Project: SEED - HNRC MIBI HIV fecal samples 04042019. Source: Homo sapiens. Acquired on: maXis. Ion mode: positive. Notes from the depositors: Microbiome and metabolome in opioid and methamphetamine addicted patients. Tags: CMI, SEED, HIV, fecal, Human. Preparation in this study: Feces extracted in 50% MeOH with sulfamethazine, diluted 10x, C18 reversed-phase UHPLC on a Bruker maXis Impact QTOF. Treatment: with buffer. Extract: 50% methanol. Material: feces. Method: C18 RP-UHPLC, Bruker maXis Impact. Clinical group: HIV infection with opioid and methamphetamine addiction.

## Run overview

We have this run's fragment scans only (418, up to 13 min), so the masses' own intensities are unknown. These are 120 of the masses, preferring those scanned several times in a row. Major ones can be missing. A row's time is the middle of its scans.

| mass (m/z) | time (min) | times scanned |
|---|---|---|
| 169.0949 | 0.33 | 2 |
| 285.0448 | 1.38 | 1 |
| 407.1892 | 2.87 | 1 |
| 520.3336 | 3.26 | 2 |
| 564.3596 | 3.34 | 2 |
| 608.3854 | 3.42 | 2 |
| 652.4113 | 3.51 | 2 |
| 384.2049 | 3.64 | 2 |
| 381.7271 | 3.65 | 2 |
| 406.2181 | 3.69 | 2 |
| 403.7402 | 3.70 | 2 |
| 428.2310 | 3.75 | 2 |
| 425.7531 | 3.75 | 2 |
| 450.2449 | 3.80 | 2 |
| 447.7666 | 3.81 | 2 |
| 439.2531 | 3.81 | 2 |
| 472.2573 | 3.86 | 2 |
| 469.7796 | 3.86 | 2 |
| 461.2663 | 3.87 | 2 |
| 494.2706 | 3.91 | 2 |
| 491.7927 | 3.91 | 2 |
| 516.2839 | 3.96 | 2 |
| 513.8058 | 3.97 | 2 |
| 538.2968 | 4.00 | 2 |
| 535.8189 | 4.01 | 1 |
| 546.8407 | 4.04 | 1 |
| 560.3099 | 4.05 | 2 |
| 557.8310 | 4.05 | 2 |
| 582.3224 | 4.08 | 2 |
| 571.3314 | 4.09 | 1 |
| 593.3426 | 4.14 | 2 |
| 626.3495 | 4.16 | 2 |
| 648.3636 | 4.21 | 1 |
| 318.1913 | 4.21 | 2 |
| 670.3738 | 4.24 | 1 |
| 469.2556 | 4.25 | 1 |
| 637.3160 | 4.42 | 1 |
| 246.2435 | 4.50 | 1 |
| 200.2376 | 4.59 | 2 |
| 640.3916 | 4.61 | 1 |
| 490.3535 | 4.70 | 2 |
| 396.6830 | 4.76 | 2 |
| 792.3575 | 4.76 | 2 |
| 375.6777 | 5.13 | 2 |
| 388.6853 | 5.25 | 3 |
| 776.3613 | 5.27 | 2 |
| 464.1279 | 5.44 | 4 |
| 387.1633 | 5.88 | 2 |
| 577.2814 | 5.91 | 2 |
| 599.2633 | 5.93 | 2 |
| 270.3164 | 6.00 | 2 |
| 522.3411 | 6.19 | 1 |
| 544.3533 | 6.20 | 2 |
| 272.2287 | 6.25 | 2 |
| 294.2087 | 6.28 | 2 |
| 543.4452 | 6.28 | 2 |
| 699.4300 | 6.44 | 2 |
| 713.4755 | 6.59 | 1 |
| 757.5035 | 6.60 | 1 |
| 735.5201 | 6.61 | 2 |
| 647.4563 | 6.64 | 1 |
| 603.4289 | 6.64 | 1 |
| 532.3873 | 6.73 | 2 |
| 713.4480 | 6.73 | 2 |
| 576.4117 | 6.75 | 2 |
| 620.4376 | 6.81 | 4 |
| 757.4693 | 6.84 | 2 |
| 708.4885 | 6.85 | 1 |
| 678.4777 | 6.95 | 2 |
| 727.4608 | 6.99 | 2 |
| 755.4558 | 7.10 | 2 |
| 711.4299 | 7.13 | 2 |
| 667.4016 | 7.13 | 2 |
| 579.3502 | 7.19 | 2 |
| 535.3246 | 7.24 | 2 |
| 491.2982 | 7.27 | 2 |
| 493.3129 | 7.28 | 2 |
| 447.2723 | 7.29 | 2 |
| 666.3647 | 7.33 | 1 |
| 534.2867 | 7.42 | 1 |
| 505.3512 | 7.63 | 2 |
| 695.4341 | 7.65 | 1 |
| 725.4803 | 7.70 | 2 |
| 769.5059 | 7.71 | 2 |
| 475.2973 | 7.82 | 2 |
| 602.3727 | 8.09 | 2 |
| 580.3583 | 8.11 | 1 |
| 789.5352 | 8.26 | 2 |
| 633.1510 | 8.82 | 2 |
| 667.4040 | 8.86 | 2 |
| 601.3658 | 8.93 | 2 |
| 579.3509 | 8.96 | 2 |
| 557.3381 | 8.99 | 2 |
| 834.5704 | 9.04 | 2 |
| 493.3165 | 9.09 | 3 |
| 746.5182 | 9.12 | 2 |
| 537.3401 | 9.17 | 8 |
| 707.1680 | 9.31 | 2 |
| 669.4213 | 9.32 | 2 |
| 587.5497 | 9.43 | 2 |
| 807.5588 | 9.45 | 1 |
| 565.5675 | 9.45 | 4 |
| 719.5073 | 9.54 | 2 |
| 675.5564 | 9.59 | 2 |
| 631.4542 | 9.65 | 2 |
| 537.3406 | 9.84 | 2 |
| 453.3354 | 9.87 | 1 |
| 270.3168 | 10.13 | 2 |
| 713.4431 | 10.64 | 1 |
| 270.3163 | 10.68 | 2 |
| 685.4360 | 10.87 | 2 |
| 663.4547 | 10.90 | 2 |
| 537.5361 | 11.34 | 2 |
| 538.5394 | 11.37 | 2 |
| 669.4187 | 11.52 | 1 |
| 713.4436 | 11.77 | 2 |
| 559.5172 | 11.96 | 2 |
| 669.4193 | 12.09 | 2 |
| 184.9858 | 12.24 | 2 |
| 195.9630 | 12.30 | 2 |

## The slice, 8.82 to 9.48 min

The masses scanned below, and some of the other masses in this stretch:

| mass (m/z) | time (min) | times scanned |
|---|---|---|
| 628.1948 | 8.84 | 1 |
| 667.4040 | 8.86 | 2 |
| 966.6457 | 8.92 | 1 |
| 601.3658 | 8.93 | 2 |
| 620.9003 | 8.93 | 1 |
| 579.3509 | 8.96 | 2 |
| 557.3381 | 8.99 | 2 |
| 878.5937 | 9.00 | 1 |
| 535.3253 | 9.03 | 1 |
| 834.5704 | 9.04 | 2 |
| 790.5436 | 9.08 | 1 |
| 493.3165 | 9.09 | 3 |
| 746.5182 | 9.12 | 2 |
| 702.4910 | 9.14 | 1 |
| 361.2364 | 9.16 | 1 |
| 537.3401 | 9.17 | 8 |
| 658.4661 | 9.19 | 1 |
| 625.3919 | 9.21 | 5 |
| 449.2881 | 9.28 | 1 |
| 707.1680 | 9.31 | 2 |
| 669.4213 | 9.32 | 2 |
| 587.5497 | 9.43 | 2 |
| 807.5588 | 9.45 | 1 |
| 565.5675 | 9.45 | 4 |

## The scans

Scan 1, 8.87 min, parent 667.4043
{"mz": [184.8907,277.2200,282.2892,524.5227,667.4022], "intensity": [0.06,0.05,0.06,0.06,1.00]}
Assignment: Tentative composition C34H60NaO11+. Another ion of the same compound would help confirm this.

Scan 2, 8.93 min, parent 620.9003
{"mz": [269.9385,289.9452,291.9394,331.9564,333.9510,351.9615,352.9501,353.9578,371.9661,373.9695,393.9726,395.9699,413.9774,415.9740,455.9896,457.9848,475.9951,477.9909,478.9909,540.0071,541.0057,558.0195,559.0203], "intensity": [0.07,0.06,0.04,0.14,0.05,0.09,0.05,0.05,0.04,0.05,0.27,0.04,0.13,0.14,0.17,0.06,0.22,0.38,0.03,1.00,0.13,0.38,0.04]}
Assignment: Likely inorganic or metal-containing ion. (p = 0.80)

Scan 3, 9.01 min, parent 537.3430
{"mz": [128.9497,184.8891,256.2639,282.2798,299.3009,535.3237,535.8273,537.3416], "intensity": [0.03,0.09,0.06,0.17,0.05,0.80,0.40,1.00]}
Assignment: Tentative composition C28H50NaO8+. Another ion of the same compound would help confirm this.

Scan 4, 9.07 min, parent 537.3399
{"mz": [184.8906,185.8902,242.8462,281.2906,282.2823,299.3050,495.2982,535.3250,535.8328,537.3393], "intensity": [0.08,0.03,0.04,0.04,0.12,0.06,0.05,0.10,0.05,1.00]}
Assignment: Tentative composition C28H50NaO8+. Another ion of the same compound would help confirm this.

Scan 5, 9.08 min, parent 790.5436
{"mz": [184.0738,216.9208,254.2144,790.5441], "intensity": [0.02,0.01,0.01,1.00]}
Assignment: Tentative composition C45H77NO8P+. A better scan would help confirm this. (p = 0.66).
Possible structures for C45H76NO8P [M+H]+ (probability):
- 10% CCC=CCC=CCC=CCC=CCCCCC(=O)OCC(O)COP(=O)(O)OCCNC(=O)CCCCCCCCC=CCC=CCC=CCCCCC
- 90% something else

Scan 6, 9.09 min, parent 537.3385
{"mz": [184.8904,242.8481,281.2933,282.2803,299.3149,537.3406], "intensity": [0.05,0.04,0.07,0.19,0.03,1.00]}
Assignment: Tentative composition C28H50NaO8+. Another ion of the same compound would help confirm this.

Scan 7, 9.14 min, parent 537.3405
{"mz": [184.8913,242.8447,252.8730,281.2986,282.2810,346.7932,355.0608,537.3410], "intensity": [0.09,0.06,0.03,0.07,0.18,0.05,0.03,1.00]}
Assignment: Tentative composition C28H50NaO8+. Another ion of the same compound would help confirm this.

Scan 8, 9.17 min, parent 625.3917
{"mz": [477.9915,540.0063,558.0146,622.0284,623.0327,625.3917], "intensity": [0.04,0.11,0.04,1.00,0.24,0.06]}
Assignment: Tentative composition C32H58NaO10+. Another ion of the same compound would help confirm this. Some main peaks are unassigned, so the spectrum may be mixed.

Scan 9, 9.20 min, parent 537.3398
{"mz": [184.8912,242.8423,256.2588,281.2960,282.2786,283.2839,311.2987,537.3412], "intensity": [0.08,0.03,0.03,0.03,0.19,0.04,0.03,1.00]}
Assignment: The ion is C28H50NaO8+. Another ion of the same compound would help confirm this.

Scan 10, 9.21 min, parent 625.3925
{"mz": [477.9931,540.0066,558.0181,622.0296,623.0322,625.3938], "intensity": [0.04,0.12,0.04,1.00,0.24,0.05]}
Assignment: Tentative composition C32H58NaO10+. Another ion of the same compound would help confirm this. Some main peaks are unassigned, so the spectrum may be mixed.

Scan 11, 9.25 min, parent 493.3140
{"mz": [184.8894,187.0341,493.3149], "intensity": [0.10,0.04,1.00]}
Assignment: The ion is C26H46NaO7+. Another ion of the same compound would help confirm this.

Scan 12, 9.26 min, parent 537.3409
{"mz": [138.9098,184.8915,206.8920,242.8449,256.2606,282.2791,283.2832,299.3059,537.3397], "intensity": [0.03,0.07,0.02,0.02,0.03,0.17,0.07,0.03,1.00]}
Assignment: The ion is C28H50NaO8+. Another ion of the same compound would help confirm this.

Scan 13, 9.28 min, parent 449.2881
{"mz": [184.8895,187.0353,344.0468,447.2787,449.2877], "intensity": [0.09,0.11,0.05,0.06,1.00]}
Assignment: The ion is C24H42NaO6+. Another ion of the same compound would help confirm this.

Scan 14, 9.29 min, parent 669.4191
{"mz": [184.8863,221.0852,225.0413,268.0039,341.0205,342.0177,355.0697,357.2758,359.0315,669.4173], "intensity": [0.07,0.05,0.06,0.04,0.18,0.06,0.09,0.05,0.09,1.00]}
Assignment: Likely siloxane background ion. (p = 0.95)

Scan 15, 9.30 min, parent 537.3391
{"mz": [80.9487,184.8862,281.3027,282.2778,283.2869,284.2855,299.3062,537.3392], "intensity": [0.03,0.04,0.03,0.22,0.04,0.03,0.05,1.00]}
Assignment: The ion is C28H50NaO8+. Another ion of the same compound would help confirm this.

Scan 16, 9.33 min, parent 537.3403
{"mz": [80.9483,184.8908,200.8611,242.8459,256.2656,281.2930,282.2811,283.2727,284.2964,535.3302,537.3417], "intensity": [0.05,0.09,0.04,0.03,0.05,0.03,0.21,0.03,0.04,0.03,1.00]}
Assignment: The ion is C28H50NaO8+. Another ion of the same compound would help confirm this.

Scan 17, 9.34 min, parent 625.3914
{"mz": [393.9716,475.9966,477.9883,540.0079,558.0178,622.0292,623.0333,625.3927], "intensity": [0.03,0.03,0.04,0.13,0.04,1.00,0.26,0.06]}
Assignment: The ion is C32H58NaO10+. Another ion of the same compound would help confirm this. Some main peaks are unassigned, so the spectrum may be mixed.

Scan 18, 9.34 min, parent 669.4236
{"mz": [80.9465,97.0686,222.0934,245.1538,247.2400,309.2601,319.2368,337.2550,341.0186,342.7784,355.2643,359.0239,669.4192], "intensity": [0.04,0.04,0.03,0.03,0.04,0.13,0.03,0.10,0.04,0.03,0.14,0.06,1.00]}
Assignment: Tentative composition C34H62NaO11+. Another ion of the same compound would help confirm this.

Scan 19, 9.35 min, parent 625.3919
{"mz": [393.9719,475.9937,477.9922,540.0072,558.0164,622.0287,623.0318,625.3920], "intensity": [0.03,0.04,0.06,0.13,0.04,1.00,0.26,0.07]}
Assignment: The ion is C32H58NaO10+. Another ion of the same compound would help confirm this. Some main peaks are unassigned, so the spectrum may be mixed.

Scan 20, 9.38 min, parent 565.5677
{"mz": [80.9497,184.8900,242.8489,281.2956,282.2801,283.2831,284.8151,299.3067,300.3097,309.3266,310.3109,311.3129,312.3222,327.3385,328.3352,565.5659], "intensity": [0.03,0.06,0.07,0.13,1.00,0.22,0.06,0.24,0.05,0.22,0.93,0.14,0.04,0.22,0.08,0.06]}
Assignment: Likely N-[2-(hexadecanoylamino)ethyl]octadecanamide, CCCCCCCCCCCCCCCCCC(=O)NCCNC(=O)CCCCCCCCCCCCCCC or a close isomer (C36H72N2O2, [M+H]+). (p = 0.73). Class: Fatty Acyls.
Annotated peaks:
- 281.2956: C18H37N2+
- 282.2801: C18H36NO+
- 299.3067: C18H39N2O+
- 309.3266: C20H41N2+
- 310.3109: C20H40NO+
- 327.3385: C20H43N2O+
- 565.5659: precursor

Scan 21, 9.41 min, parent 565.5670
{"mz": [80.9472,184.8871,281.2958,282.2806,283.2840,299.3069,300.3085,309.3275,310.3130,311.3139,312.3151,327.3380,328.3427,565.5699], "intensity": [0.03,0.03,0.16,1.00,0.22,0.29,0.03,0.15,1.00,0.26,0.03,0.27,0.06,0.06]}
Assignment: The ion is C36H73N2O2+. (p = 1.00). Class: Fatty Acyls.
Annotated peaks:
- 281.2958: C18H37N2+
- 282.2806: C18H36NO+
- 299.3069: C18H39N2O+
- 309.3275: C20H41N2+
- 327.3380: C20H43N2O+
- 565.5699: precursor

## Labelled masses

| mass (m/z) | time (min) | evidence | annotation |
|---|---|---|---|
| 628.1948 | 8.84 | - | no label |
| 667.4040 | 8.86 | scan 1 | tentatively C34H60NaO11+ |
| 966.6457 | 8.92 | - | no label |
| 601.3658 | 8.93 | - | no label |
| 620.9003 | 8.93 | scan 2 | probably an inorganic or metal-containing ion |
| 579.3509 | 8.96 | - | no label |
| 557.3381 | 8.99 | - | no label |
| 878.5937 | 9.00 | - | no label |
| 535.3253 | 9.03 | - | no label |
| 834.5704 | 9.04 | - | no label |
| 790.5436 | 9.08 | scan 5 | tentatively C45H77NO8P+ |
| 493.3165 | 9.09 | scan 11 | probably C26H46NaO7+ |
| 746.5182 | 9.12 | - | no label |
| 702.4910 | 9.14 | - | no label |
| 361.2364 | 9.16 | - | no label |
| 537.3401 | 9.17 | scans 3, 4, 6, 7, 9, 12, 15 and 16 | tentatively C28H50NaO8+ |
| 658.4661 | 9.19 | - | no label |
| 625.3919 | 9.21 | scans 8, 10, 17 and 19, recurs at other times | tentatively C32H58NaO10+ (the spectrum may be mixed) (perhaps background, or a peak's tail) |
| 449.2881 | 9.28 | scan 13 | probably C24H42NaO6+ |
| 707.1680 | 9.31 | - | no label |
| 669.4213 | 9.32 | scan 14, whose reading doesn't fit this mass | no label |
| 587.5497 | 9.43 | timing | probably [M+Na]+ of the molecule that gives 565.5675 (likely N-[2-(hexadecanoylamino)ethyl]octadecanamide or an isomer), usually a lab contaminant |
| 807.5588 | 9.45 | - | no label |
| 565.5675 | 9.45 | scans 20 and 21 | likely N-[2-(hexadecanoylamino)ethyl]octadecanamide or an isomer, C36H72N2O2 [M+H]+, usually a lab contaminant |

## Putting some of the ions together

- At 9.45 min, 2 masses probably come from one molecule, likely N-[2-(hexadecanoylamino)ethyl]octadecanamide or an isomer (C36H72N2O2), usually a lab contaminant: 565.5675 [M+H]+ and 587.5497 [M+Na]+.